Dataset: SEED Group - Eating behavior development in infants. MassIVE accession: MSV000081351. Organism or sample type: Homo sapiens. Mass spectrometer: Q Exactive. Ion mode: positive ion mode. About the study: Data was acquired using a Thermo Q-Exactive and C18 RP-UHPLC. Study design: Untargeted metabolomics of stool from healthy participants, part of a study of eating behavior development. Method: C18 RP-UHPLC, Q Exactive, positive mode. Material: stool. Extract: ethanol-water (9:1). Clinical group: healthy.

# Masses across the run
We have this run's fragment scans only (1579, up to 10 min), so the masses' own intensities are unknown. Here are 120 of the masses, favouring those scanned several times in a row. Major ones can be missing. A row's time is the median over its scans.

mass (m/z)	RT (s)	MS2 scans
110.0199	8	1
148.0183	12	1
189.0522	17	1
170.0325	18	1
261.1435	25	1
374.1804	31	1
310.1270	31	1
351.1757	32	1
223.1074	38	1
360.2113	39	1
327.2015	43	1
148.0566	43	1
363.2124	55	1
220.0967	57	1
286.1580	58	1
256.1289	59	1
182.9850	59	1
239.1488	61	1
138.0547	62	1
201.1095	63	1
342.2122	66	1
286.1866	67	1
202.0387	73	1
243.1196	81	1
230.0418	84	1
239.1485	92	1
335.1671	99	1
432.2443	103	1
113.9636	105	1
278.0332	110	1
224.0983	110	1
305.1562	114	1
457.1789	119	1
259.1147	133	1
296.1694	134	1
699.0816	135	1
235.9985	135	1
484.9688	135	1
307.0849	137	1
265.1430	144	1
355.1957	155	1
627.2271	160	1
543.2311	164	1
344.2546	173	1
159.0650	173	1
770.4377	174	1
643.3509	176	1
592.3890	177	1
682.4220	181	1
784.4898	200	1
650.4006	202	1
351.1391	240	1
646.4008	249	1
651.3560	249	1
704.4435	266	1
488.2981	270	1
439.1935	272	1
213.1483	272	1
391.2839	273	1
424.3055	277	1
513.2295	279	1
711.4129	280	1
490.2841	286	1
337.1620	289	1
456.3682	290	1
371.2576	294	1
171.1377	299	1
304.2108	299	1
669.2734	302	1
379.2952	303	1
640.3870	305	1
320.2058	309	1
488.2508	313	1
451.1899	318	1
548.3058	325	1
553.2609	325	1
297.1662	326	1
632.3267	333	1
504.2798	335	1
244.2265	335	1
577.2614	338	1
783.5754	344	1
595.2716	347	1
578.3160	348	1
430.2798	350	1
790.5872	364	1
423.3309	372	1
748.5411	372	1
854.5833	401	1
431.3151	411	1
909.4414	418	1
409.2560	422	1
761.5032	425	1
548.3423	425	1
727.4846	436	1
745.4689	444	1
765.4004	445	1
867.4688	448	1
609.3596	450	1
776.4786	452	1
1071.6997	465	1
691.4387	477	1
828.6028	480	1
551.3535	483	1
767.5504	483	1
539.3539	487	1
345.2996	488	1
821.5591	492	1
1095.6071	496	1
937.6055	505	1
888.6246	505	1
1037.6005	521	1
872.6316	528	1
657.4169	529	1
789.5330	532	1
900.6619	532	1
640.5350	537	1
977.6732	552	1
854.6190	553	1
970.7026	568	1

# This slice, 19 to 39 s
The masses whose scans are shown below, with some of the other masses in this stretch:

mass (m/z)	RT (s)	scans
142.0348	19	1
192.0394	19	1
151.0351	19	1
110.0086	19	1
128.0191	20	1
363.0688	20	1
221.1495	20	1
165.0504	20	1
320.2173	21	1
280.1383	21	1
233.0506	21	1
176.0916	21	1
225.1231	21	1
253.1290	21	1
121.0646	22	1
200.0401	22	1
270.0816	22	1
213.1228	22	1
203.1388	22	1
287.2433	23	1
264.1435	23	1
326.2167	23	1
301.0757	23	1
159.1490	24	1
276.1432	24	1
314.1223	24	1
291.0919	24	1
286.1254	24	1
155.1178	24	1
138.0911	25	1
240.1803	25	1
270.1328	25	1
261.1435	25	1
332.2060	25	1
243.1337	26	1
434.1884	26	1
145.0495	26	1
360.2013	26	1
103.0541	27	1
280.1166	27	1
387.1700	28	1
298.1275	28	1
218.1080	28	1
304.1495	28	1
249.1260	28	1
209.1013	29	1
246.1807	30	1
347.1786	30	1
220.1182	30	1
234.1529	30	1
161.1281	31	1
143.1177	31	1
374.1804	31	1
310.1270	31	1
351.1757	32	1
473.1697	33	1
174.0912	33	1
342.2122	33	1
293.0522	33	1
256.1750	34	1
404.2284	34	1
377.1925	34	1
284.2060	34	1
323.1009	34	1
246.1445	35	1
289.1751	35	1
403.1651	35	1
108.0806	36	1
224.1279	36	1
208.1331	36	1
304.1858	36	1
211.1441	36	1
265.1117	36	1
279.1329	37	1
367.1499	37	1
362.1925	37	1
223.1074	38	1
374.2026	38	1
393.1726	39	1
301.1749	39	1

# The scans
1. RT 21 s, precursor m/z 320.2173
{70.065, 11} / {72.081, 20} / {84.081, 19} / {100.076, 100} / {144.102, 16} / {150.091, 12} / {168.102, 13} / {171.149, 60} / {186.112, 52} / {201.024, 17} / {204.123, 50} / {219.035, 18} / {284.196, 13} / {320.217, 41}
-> Ion C14H30N3O5+, likely [M+H]+ of C14H29N3O5; structure open.
Fragment ions: 70.065 C4H8N+; 72.081 C4H10N+; 84.081 C5H10N+; 100.076 C5H10NO+; 144.102 C7H14NO2+ (loss of C7H16N2O3); 150.091 C9H12NO+; 168.102 C9H14NO2+; 171.149 C9H19N2O+ (loss of C5H11NO4); 186.112 C9H16NO3+ (loss of C5H14N2O2); 204.123 C9H18NO4+ (loss of C5H12N2O); 284.196 C14H26N3O3+ (loss of 2 H2O); 320.217 C14H30N3O5+ (precursor)

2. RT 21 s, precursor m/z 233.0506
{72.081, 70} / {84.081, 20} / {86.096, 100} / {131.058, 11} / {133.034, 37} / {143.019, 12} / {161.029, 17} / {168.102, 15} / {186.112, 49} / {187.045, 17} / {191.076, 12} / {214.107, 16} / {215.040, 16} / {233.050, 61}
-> Losses from the precursor: H2O to 215.040, CH2O2 to 187.045.

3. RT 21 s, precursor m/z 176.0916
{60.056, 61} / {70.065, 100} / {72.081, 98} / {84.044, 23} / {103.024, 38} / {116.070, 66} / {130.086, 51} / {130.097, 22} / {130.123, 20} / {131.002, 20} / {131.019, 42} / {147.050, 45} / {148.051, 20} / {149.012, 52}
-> Ion C7H14NO4+, likely [M+H]+ of C7H13NO4; structure open. Class: Carboxylic acids and derivatives.
Fragment ions: 70.065 C4H8N+ (loss of C3H6O4); 72.081 C4H10N+ (loss of C3H4O4); 84.044 C4H6NO+ (loss of C3H8O3); 116.070 C5H10NO2+ (loss of C2H4O2); 130.086 C6H12NO2+ (loss of CH2O2)

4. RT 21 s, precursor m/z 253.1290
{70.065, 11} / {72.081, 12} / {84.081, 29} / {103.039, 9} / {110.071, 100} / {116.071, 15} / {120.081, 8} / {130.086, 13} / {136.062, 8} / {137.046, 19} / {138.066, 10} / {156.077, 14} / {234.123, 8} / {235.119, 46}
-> [M+H]+ of C11H16N4O3; a weak lead is Histidylproline, NC(Cc1c[nH]cn1)C(=O)N1CCCC1C(=O)O or something close to it. Class: Carboxylic acids and derivatives.
Fragment ions: 70.065 C4H8N+ (loss of C7H9N3O3); 72.081 C4H10N+ (loss of C7H7N3O3); 84.081 C5H10N+ (loss of C6H7N3O3); 103.039 C4H7O3+ (loss of C7H10N4); 110.071 C5H8N3+ (loss of C6H9NO3); 116.071 C5H10NO2+ (loss of C6H7N3O); 120.081 C8H10N+ (loss of C3H7N3O3); 130.086 C6H12NO2+ (loss of C5H5N3O); 137.046 C5H5N4O+ (loss of C6H12O2); 138.066 C6H8N3O+ (loss of C5H9NO2); 156.077 C6H10N3O2+ (loss of C5H7NO); 235.119 C11H15N4O2+ (loss of H2O)

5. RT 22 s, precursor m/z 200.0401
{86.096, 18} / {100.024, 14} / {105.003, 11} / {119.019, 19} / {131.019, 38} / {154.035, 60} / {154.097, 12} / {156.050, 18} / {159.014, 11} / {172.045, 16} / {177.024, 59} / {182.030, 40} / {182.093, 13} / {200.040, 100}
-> Losses from the precursor: H2O to 182.030, CO to 172.045, CO2 to 156.050, CH2O2 to 154.035.

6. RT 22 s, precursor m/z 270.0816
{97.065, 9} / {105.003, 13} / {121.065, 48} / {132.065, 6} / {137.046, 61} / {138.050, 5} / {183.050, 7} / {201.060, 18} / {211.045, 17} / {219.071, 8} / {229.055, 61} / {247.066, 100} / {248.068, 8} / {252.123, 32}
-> Ion formula probably C9H12N5O5+. This ion alone may not settle the call.

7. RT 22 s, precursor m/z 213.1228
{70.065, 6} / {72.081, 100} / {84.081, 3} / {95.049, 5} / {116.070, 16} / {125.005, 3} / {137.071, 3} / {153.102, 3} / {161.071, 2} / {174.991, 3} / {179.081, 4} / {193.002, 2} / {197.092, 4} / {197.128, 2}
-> Ion C10H17N2O3+, likely [M+H]+ of C10H16N2O3; structure open. Class: Carboxylic acids and derivatives.
Fragment ions: 70.065 C4H8N+ (loss of C6H9NO3); 72.081 C4H10N+ (loss of C6H7NO3); 95.049 C6H7O+ (loss of C4H10N2O2); 116.070 C5H10NO2+ (loss of C5H7NO); 179.081 C9H11N2O2+; 197.092 C9H13N2O3+ (loss of CH4)

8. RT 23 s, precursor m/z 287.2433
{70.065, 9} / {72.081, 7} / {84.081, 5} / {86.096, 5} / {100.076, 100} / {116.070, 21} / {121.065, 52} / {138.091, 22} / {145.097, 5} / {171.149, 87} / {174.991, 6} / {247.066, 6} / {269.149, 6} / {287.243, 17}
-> [M+H]+ of C14H30N4O2; best candidate, uncertain: N1,N12-Diacetylspermine, CC(=O)NCCCNCCCCNCCCNC(C)=O.
Fragment ions: 70.065 C4H8N+; 72.081 C4H10N+; 84.081 C5H10N+; 86.096 C5H12N+; 100.076 C5H10NO+ (loss of C9H21N3O); 116.070 C5H10NO2+ (loss of C9H21N3); 121.065 C8H9O+; 138.091 C8H12NO+; 145.097 C6H13N2O2+ (loss of C8H18N2); 171.149 C9H19N2O+ (loss of C5H12N2O); 287.243 C14H31N4O2+ (precursor)
Possible structures for C14H30N4O2 [M+H]+ (probability): N1,N12-Diacetylspermine, CC(=O)NCCCNCCCCNCCCNC(C)=O (0.62); none of these (0.38)

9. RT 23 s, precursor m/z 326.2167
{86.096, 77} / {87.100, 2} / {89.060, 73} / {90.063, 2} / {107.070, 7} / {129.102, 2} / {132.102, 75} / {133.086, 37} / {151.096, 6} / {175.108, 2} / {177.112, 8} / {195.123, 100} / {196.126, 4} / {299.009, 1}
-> Ion formula probably C14H32NO7+. This ion alone may not settle the call.
Fragment ions: 86.096 C5H12N+; 89.060 C4H9O2+; 107.070 C4H11O3+; 132.102 C6H14NO2+ (loss of C8H18O5); 151.096 C6H15O4+ (loss of C8H17NO3); 177.112 C8H17O4+ (loss of C6H15NO3); 195.123 C8H19O5+ (loss of C6H13NO2)

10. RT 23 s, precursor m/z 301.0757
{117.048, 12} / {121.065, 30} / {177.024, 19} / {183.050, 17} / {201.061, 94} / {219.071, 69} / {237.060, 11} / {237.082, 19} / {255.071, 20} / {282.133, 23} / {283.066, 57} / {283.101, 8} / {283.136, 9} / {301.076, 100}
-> Losses from the precursor: H2O to 283.066, CH2O2 to 255.071, CH2O2 + H2O to 237.060.

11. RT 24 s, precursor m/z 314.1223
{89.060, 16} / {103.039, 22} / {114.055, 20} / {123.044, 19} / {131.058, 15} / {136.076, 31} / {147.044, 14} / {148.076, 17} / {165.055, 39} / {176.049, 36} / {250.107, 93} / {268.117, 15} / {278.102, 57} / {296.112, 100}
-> Ion C14H20NO7+, likely [M+H]+ of C14H19NO7; structure open. Class: Carboxylic acids and derivatives.
Fragment ions: 89.060 C4H9O2+; 103.039 C4H7O3+; 114.055 C5H8NO2+; 123.044 C7H7O2+ (loss of C7H13NO5); 136.076 C8H10NO+ (loss of C6H10O6); 147.044 C9H7O2+ (loss of C5H13NO5); 148.076 C9H10NO+ (loss of C5H10O6); 165.055 C9H9O3+ (loss of C5H11NO4); 250.107 C13H16NO4+ (loss of CH2O2 + H2O); 268.117 C13H18NO5+ (loss of CH2O2); 278.102 C14H16NO5+ (loss of 2 H2O); 296.112 C14H18NO6+ (loss of H2O)
Possible structures for C14H19NO7 [M+H]+ (probability): O=C(O)C(Cc1ccc(O)cc1)NCC1(O)OCC(O)C1O (in silico) (0.13); O=C(O)C(Cc1ccc(O)cc1)NCC(=O)C(O)C(O)CO (in silico) (0.06); none of these (0.81)

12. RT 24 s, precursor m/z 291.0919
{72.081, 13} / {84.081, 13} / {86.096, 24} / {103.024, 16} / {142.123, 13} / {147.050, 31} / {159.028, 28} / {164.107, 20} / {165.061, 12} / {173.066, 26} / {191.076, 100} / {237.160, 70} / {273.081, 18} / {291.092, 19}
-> Losses from the precursor: H2O to 273.081. By mass alone: 164.107 C10H14NO+, 86.096 C5H12N+, 84.081 C5H10N+, 72.081 C4H10N+. Often a marker: 86.096 (leucine or isoleucine immonium); isomers are possible.

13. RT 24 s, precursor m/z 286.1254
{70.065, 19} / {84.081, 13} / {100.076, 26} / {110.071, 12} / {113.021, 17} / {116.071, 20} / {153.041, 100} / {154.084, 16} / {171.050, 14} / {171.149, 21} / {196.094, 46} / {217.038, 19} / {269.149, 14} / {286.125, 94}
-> Ion formula probably C11H21NNaO6+. This ion alone may not settle the call.

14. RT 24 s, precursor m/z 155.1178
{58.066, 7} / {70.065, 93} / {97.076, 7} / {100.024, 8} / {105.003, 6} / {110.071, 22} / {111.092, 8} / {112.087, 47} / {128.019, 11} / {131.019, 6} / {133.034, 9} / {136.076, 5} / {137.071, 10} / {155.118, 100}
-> The ion is C8H15N2O+.

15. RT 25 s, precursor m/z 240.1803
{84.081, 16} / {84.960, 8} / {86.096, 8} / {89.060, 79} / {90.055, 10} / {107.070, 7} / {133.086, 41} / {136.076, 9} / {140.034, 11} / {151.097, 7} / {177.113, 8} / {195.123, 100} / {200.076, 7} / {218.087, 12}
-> Ion C10H26NO5+, likely [M+NH4]+ of C10H22O5; structure open.
Fragment ions: 89.060 C4H9O2+; 107.070 C4H11O3+ (loss of C6H15NO2); 151.097 C6H15O4+ (loss of C4H11NO); 177.113 C8H17O4+; 195.123 C8H19O5+ (loss of C2H7N)
Possible structures for C10H22O5 [M+NH4]+ (probability): 3,6,9,12-Tetraoxatetradecan-1-ol, CCOCCOCCOCCOCCO (0.32); none of these (0.68)

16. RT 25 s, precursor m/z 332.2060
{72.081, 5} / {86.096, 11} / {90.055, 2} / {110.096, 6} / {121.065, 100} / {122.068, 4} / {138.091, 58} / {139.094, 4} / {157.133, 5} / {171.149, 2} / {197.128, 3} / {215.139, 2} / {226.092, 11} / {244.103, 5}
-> Ion formula probably C16H30NO6+. This spectrum alone may not be enough to confirm it.
Fragment ions: 121.065 C8H9O+

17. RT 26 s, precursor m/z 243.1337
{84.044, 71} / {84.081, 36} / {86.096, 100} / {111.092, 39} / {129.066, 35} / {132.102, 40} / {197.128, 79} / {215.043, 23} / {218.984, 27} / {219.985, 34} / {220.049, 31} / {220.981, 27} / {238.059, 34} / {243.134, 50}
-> Ion C11H19N2O4+, likely [M+H]+ of C11H18N2O4; structure open. Class: Carboxylic acids and derivatives.
Fragment ions: 84.044 C4H6NO+ (loss of C7H13NO3); 84.081 C5H10N+ (loss of C6H9NO4); 86.096 C5H12N+ (loss of C6H7NO4); 111.092 C6H11N2+ (loss of C5H8O4); 129.066 C5H9N2O2+ (loss of C6H10O2); 132.102 C6H14NO2+ (loss of C5H5NO2); 197.128 C10H17N2O2+ (loss of CH2O2); 243.134 C11H19N2O4+ (precursor)
Possible structures for C11H18N2O4 [M+H]+ (probability): Pyroglutamylleucine, CC(C)CC(NC(=O)C1CCC(=O)N1)C(=O)O (0.15); 2-[(5-oxopyrrolidine-2-carbonyl)amino]hexanoic acid, CCCCC(NC(=O)C1CCC(=O)N1)C(=O)O (0.05); PyroglutamylIsoleucine, CCC(C)C(NC(=O)C1CCC(=O)N1)C(=O)O (0.05); none of these (0.75)

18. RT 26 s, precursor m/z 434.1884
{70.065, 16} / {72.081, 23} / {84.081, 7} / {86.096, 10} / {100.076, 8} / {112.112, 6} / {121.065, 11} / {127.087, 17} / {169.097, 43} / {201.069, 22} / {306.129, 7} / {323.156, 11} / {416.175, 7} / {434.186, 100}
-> Ion C17H32N5O4S2+, likely [M+H]+ of C17H31N5O4S2; structure open. Class: Carboxylic acids and derivatives.
Fragment ions: 70.065 C4H8N+; 72.081 C4H10N+; 84.081 C5H10N+; 86.096 C5H12N+; 100.076 C5H10NO+; 112.112 C7H14N+; 121.065 C8H9O+; 127.087 C6H11N2O+; 169.097 C8H13N2O2+; 306.129 C12H24N3O2S2+ (loss of C5H8N2O2); 323.156 C12H27N4O2S2+ (loss of C5H5NO2); 434.186 C17H32N5O4S2+ (precursor)

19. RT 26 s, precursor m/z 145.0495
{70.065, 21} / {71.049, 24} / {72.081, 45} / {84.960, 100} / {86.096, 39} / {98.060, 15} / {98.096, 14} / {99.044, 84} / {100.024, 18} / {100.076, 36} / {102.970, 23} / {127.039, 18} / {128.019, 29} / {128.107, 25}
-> Losses from the precursor: H2O to 127.039, CH2O2 to 99.044, C2H2O3 to 71.049. By mass alone: 71.049 C4H7O+.

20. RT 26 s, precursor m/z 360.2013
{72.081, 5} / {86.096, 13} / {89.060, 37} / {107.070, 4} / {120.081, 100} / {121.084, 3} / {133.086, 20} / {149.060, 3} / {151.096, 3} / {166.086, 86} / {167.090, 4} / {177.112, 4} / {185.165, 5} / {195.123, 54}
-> Tentative formulas, best first: C17H30NO7+ 0.71. If C17H30NO7+: fragments: 195.123 C8H19O5+, 166.086 C9H12NO2+, 89.060 C4H9O2+.

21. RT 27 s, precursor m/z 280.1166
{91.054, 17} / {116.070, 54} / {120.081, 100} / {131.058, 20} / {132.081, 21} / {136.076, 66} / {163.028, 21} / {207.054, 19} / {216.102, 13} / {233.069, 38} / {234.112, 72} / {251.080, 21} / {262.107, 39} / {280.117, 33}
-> The ion is C14H18NO5+. Class: Carboxylic acids and derivatives.
Fragment ions: 91.054 C7H7+ (loss of C7H11NO5); 116.070 C5H10NO2+ (loss of C9H8O3); 120.081 C8H10N+ (loss of C6H8O5); 132.081 C9H10N+ (loss of C5H8O5); 136.076 C8H10NO+ (loss of C6H8O4); 216.102 C13H14NO2+ (loss of CH2O2 + H2O); 234.112 C13H16NO3+ (loss of CH2O2); 251.080 C12H13NO5+•; 262.107 C14H16NO4+ (loss of H2O); 280.117 C14H18NO5+ (precursor)

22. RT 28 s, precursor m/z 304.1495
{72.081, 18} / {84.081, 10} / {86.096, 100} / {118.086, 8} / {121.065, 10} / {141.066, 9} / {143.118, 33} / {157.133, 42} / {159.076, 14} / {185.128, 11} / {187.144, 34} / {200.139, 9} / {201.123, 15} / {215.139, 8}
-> Ion C12H22N3O6+, likely [M+H]+ of C12H21N3O6; structure open.
Fragment ions: 72.081 C4H10N+; 84.081 C5H10N+; 86.096 C5H12N+; 118.086 C5H12NO2+ (loss of C7H10N2O4); 121.065 C8H9O+ (loss of C4H13N3O5); 141.066 C6H9N2O2+ (loss of C6H13NO4); 143.118 C7H15N2O+ (loss of C5H7NO5); 157.133 C8H17N2O+ (loss of C4H5NO5); 159.076 C6H11N2O3+ (loss of C6H11NO3); 185.128 C9H17N2O2+ (loss of C3H5NO4); 187.144 C9H19N2O2+ (loss of C3H3NO4); 200.139 C9H18N3O2+ (loss of C3H4O4); 201.123 C9H17N2O3+ (loss of C3H5NO3); 215.139 C10H19N2O3+ (loss of C2H3NO3)

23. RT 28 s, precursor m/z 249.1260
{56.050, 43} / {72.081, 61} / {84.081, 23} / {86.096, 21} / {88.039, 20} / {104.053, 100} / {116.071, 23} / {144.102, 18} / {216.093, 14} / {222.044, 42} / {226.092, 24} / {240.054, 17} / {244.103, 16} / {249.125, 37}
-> Ion C10H21N2O3S+, likely [M+H]+ of C10H20N2O3S; structure open. Class: Carboxylic acids and derivatives.
Fragment ions: 56.050 C3H6N+ (loss of C7H15NO3S); 72.081 C4H10N+ (loss of C6H11NO3S); 84.081 C5H10N+ (loss of C5H11NO3S); 86.096 C5H12N+ (loss of C5H9NO3S); 88.039 C3H6NO2+ (loss of C7H15NOS); 104.053 C4H10NS+ (loss of C6H11NO3); 116.071 C5H10NO2+ (loss of C5H11NOS); 144.102 C7H14NO2+ (loss of C3H7NOS); 249.125 C10H21N2O3S+ (precursor)
Possible structures for C10H20N2O3S [M+H]+ (probability): met-val, CSCCC(N)C(=O)NC(C(=O)O)C(C)C (0.10); CSCCC(NC(=O)C(N)C(C)C)C(=O)O (0.05); none of these (0.85)

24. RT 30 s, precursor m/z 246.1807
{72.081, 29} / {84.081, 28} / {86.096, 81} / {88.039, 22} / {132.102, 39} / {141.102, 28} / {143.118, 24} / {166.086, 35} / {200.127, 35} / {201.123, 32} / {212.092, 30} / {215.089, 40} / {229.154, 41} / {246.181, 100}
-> Ion C11H24N3O3+, likely [M+H]+ of C11H23N3O3; structure open.
Fragment ions: 72.081 C4H10N+ (loss of C7H14N2O3); 84.081 C5H10N+ (loss of C6H14N2O3); 86.096 C5H12N+ (loss of C6H12N2O3); 88.039 C3H6NO2+ (loss of C8H18N2O); 132.102 C6H14NO2+ (loss of C5H10N2O); 141.102 C7H13N2O+ (loss of C4H11NO2); 143.118 C7H15N2O+ (loss of C4H9NO2); 201.123 C9H17N2O3+ (loss of C2H7N); 229.154 C11H21N2O3+ (loss of NH3); 246.181 C11H24N3O3+ (precursor)
Possible structures for C11H23N3O3 [M+H]+ (probability): N8-succinylspermidine, NCCCNCCCCNC(=O)CCC(=O)O (0.13); none of these (0.87)

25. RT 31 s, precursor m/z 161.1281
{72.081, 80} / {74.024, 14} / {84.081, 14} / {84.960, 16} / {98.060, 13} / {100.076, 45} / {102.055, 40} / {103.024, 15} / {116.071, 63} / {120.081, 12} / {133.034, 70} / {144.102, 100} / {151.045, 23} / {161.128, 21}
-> The ion is C7H17N2O2+.
Fragment ions: 72.081 C4H10N+ (loss of C3H7NO2); 74.024 C2H4NO2+ (loss of C5H13N); 84.081 C5H10N+ (loss of C2H7NO2); 98.060 C5H8NO+; 100.076 C5H10NO+ (loss of C2H7NO); 102.055 C4H8NO2+ (loss of C3H9N); 116.071 C5H10NO2+ (loss of C2H7N); 144.102 C7H14NO2+ (loss of NH3); 161.128 C7H17N2O2+ (precursor)

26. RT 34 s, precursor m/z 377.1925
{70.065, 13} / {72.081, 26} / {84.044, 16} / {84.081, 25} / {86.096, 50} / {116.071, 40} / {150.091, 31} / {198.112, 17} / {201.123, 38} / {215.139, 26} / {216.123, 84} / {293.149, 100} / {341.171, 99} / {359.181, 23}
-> Ion C16H29N2O8+, likely [M+H]+ of C16H28N2O8; structure open. Class: Carboxylic acids and derivatives.
Fragment ions: 70.065 C4H8N+; 72.081 C4H10N+; 84.044 C4H6NO+; 84.081 C5H10N+; 86.096 C5H12N+; 116.071 C5H10NO2+; 150.091 C9H12NO+; 198.112 C10H16NO3+ (loss of C6H13NO5); 201.123 C9H17N2O3+ (loss of C7H12O5); 215.139 C10H19N2O3+ (loss of C6H10O5); 216.123 C10H18NO4+ (loss of C6H11NO4); 293.149 C15H21N2O4+; 341.171 C16H25N2O6+ (loss of 2 H2O); 359.181 C16H27N2O7+ (loss of H2O)

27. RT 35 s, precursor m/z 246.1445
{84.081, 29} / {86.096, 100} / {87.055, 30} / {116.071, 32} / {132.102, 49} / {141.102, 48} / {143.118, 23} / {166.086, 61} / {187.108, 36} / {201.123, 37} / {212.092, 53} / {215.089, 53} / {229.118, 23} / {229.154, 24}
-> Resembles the [M+H]+ spectrum of aspartylleucine (CC(C)CC(NC(=O)C(N)CC(=O)O)C(=O)O, m/z 247.1288); the precursor differs by +HN -O. That gives C10H19N3O4 ([M+H]+). The scaffold is a hypothesis.
Fragment ions: 84.081 C5H10N+ (loss of C5H10N2O4); 86.096 C5H12N+ (loss of C5H8N2O4); 87.055 C3H7N2O+ (loss of C7H13NO3); 116.071 C5H10NO2+ (loss of C5H10N2O2); 132.102 C6H14NO2+ (loss of C4H6N2O2); 141.102 C7H13N2O+ (loss of C3H7NO3); 143.118 C7H15N2O+ (loss of C3H5NO3); 166.086 C9H12NO2+; 187.108 C8H15N2O3+ (loss of C2H5NO); 201.123 C9H17N2O3+ (loss of CH3NO); 229.118 C10H17N2O4+ (loss of NH3)

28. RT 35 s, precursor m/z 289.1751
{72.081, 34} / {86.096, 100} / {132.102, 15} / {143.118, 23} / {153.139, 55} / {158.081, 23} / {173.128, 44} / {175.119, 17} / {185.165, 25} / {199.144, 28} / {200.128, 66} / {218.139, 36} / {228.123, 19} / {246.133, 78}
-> Ion C13H25N2O5+, likely [M+H]+ of C13H24N2O5; structure open. Class: Carboxylic acids and derivatives.
Fragment ions: 72.081 C4H10N+; 86.096 C5H12N+; 132.102 C6H14NO2+ (loss of C7H11NO3); 143.118 C7H15N2O+ (loss of C6H10O4); 153.139 C9H17N2+ (loss of C4H8O5); 158.081 C7H12NO3+ (loss of C6H13NO2); 173.128 C8H17N2O2+ (loss of C5H8O3); 185.165 C10H21N2O+ (loss of C3H4O4); 199.144 C10H19N2O2+ (loss of C3H6O3); 200.128 C10H18NO3+ (loss of C3H7NO2); 218.139 C10H20NO4+ (loss of C3H5NO); 228.123 C11H18NO4+ (loss of C2H7NO); 246.133 C11H20NO5+ (loss of C2H5N)

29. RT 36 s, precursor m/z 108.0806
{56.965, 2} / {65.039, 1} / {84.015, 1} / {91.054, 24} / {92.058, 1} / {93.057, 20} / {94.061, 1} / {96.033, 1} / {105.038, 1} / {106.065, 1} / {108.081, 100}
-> Ion C7H10N+, likely [M+H]+ of C7H9N; structure open. Class: Benzene and substituted derivatives.
Fragment ions: 65.039 C5H5+ (loss of C2H5N); 91.054 C7H7+ (loss of NH3); 93.057 C6H7N+•; 108.081 C7H10N+ (precursor)
Possible structures for C7H9N [M+H]+ (probability): 4-Methylaniline, Cc1ccc(N)cc1 (0.19); o-Toluidine, Cc1ccccc1N (0.15); none of these (0.66)

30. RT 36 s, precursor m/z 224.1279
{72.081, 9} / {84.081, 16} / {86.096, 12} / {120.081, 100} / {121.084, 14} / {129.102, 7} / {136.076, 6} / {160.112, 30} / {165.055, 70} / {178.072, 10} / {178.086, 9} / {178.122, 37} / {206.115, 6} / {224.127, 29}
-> The ion is C12H18NO3+. Class: Carboxylic acids and derivatives.
Fragment ions: 72.081 C4H10N+ (loss of C8H8O3); 84.081 C5H10N+ (loss of C7H8O3); 86.096 C5H12N+ (loss of C7H6O3); 120.081 C8H10N+ (loss of C4H8O3); 136.076 C8H10NO+ (loss of C4H8O2); 160.112 C11H14N+ (loss of CH2O2 + H2O); 165.055 C9H9O3+ (loss of C3H9N); 178.086 C10H12NO2+ (loss of C2H6O); 178.122 C11H16NO+ (loss of CH2O2); 224.127 C12H18NO3+ (precursor)

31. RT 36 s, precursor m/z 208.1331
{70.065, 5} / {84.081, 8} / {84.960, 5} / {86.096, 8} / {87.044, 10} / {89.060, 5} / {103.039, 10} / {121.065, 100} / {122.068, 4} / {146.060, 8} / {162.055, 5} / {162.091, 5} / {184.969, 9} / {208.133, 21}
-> The ion is C12H18NO2+.
Fragment ions: 70.065 C4H8N+ (loss of C8H10O2); 84.081 C5H10N+ (loss of C7H8O2); 86.096 C5H12N+ (loss of C7H6O2); 87.044 C4H7O2+ (loss of C8H11N); 121.065 C8H9O+ (loss of C4H9NO); 146.060 C9H8NO+; 162.091 C10H12NO+ (loss of C2H6O); 208.133 C12H18NO2+ (precursor)

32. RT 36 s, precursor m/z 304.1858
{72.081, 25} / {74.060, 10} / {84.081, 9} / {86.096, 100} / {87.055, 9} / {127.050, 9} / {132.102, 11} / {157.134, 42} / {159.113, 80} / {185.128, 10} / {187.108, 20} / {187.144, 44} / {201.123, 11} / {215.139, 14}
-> Ion C13H26N3O5+, likely [M+H]+ of C13H25N3O5; structure open. Class: Polypeptides.
Fragment ions: 72.081 C4H10N+; 74.060 C3H8NO+; 84.081 C5H10N+; 86.096 C5H12N+; 87.055 C3H7N2O+; 127.050 C5H7N2O2+ (loss of C8H19NO3); 132.102 C6H14NO2+ (loss of C7H12N2O3); 157.134 C8H17N2O+ (loss of C5H9NO4); 159.113 C7H15N2O2+ (loss of C6H11NO3); 185.128 C9H17N2O2+ (loss of C4H9NO3); 187.108 C8H15N2O3+ (loss of C5H11NO2); 187.144 C9H19N2O2+ (loss of C4H7NO3); 201.123 C9H17N2O3+ (loss of C4H9NO2); 215.139 C10H19N2O3+ (loss of C3H7NO2)

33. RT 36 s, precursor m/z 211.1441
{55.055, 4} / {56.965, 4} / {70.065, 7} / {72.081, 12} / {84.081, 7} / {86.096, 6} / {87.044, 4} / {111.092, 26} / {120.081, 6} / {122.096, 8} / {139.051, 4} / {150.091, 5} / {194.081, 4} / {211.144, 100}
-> The ion is C11H19N2O2+.
Fragment ions: 55.055 C4H7+ (loss of C7H12N2O2); 70.065 C4H8N+ (loss of C7H11NO2); 72.081 C4H10N+ (loss of C7H9NO2); 84.081 C5H10N+ (loss of C6H9NO2); 86.096 C5H12N+ (loss of C6H7NO2); 87.044 C4H7O2+ (loss of C7H12N2); 111.092 C6H11N2+ (loss of C5H8O2); 120.081 C8H10N+ (loss of C3H9NO2); 122.096 C8H12N+ (loss of C3H7NO2); 150.091 C9H12NO+ (loss of C2H7NO); 211.144 C11H19N2O2+ (precursor)

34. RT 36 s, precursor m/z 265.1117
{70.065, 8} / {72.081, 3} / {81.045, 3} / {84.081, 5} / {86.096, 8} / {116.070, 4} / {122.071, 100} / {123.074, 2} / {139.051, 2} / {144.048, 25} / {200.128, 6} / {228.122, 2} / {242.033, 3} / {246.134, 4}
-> The ion is C12H17N4OS+. Class: Diazines.
Fragment ions: 70.065 C4H8N+ (loss of C8H9N3OS); 84.081 C5H10N+ (loss of C7H7N3OS); 86.096 C5H12N+ (loss of C7H5N3OS); 122.071 C6H8N3+ (loss of C6H9NOS); 144.048 C6H10NOS+ (loss of C6H7N3)

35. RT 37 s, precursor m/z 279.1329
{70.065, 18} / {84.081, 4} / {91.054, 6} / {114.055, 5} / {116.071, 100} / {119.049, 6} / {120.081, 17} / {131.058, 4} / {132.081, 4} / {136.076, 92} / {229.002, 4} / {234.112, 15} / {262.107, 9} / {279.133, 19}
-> tyrosyl-proline, C14H18N2O4, [M+H]+, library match (level 2). SMILES NC(Cc1ccc(O)cc1)C(=O)N1CCCC1C(=O)O. Compound class: Carboxylic acids and derivatives.
Fragment ions: 70.065 C4H8N+ pyrrolinium (proline/pyrrolidine immonium); 84.081 C5H10N+ (loss of C9H9NO4); 91.054 C7H7+ benzyl/tropylium; 114.055 C5H8NO2+ (loss of C9H11NO2); 116.071 C5H10NO2+ (loss of C9H9NO2); 119.049 C8H7O+ (loss of C6H12N2O3); 120.081 C8H10N+ phenylalanine immonium; 132.081 C9H10N+ (loss of C5H9NO4); 136.076 C8H10NO+ tyrosine immonium; 234.112 C13H16NO3+ (loss of CH3NO); 262.107 C14H16NO4+ (loss of NH3); 279.133 C14H19N2O4+ (precursor)

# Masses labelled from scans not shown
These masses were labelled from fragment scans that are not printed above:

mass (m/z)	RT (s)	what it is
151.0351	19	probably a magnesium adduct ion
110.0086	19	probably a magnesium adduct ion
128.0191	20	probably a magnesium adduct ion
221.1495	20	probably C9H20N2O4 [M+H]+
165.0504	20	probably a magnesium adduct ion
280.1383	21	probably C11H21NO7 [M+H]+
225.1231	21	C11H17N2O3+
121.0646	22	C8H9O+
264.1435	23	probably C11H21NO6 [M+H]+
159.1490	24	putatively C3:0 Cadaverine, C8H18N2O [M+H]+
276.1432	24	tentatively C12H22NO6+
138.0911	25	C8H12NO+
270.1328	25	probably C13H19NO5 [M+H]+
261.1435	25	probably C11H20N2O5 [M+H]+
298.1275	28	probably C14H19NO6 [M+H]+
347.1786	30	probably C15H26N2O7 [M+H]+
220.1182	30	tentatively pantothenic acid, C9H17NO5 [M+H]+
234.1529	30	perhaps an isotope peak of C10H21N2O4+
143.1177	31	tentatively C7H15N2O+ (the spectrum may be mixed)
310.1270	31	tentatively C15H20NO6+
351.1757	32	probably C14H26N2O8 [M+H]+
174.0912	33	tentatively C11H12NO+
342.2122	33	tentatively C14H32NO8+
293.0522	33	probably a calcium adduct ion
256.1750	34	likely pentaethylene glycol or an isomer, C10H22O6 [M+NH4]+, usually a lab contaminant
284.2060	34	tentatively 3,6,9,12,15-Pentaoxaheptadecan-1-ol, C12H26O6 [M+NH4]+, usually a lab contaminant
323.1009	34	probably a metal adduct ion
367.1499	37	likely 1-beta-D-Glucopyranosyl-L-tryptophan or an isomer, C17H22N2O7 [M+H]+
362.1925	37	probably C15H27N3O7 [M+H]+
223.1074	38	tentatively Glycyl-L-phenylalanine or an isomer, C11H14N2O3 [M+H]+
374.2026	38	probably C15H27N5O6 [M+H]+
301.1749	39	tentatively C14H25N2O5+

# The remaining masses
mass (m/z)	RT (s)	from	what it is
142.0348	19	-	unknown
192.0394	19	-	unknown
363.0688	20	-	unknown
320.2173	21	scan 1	probably C14H29N3O5 [M+H]+
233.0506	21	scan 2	unknown
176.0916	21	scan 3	probably C7H13NO4 [M+H]+
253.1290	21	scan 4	tentatively Histidylproline or an isomer, C11H16N4O3 [M+H]+
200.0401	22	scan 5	unknown
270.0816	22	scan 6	tentatively C9H12N5O5+
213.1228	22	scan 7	probably C10H16N2O3 [M+H]+
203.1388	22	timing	probably [M+H-H2O]+ of the molecule that gives 221.1495 (C9H20N2O4)
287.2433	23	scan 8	tentatively N1,N12-Diacetylspermine, C14H30N4O2 [M+H]+
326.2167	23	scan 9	tentatively C14H32NO7+
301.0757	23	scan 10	unknown
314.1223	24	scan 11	probably C14H19NO7 [M+H]+
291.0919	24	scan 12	unknown
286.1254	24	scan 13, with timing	probably [M+Na]+ of the molecule that gives 264.1435 (C11H21NO6)
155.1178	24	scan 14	probably C8H15N2O+
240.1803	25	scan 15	probably C10H22O5 [M+NH4]+
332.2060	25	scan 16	tentatively C16H30NO6+
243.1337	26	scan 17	probably C11H18N2O4 [M+H]+
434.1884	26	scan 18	probably C17H31N5O4S2 [M+H]+
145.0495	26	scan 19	unknown
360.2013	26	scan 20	unknown
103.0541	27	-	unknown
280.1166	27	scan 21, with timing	probably [M+H-H2O]+ of the molecule that gives 298.1275 (C14H19NO6)
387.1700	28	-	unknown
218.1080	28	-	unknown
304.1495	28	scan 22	probably C12H21N3O6 [M+H]+
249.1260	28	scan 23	probably C10H20N2O3S [M+H]+
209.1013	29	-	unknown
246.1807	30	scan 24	probably C11H23N3O3 [M+H]+
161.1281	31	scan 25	C7H17N2O2+
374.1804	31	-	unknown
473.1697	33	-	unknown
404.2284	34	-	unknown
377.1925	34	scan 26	probably C16H28N2O8 [M+H]+
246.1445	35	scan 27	probably C10H19N3O4 [M+H]+
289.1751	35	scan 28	probably C13H24N2O5 [M+H]+
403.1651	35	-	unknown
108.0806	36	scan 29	probably C7H9N [M+H]+
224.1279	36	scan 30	C12H18NO3+
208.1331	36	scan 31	C12H18NO2+
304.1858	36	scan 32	probably C13H25N3O5 [M+H]+
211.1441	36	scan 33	C11H19N2O2+
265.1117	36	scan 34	C12H17N4OS+
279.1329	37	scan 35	putatively tyrosyl-proline, C14H18N2O4 [M+H]+
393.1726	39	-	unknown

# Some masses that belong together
- At 20 s, 2 masses probably come from one molecule, C9H20N2O4: 221.1495 [M+H]+ and 203.1388 [M+H-H2O]+.
- At 23 s, 2 masses probably come from one molecule, C11H21NO6: 264.1435 [M+H]+ and 286.1254 [M+Na]+.
- At 28 s, 2 masses probably come from one molecule, C14H19NO6: 298.1275 [M+H]+ and 280.1166 [M+H-H2O]+.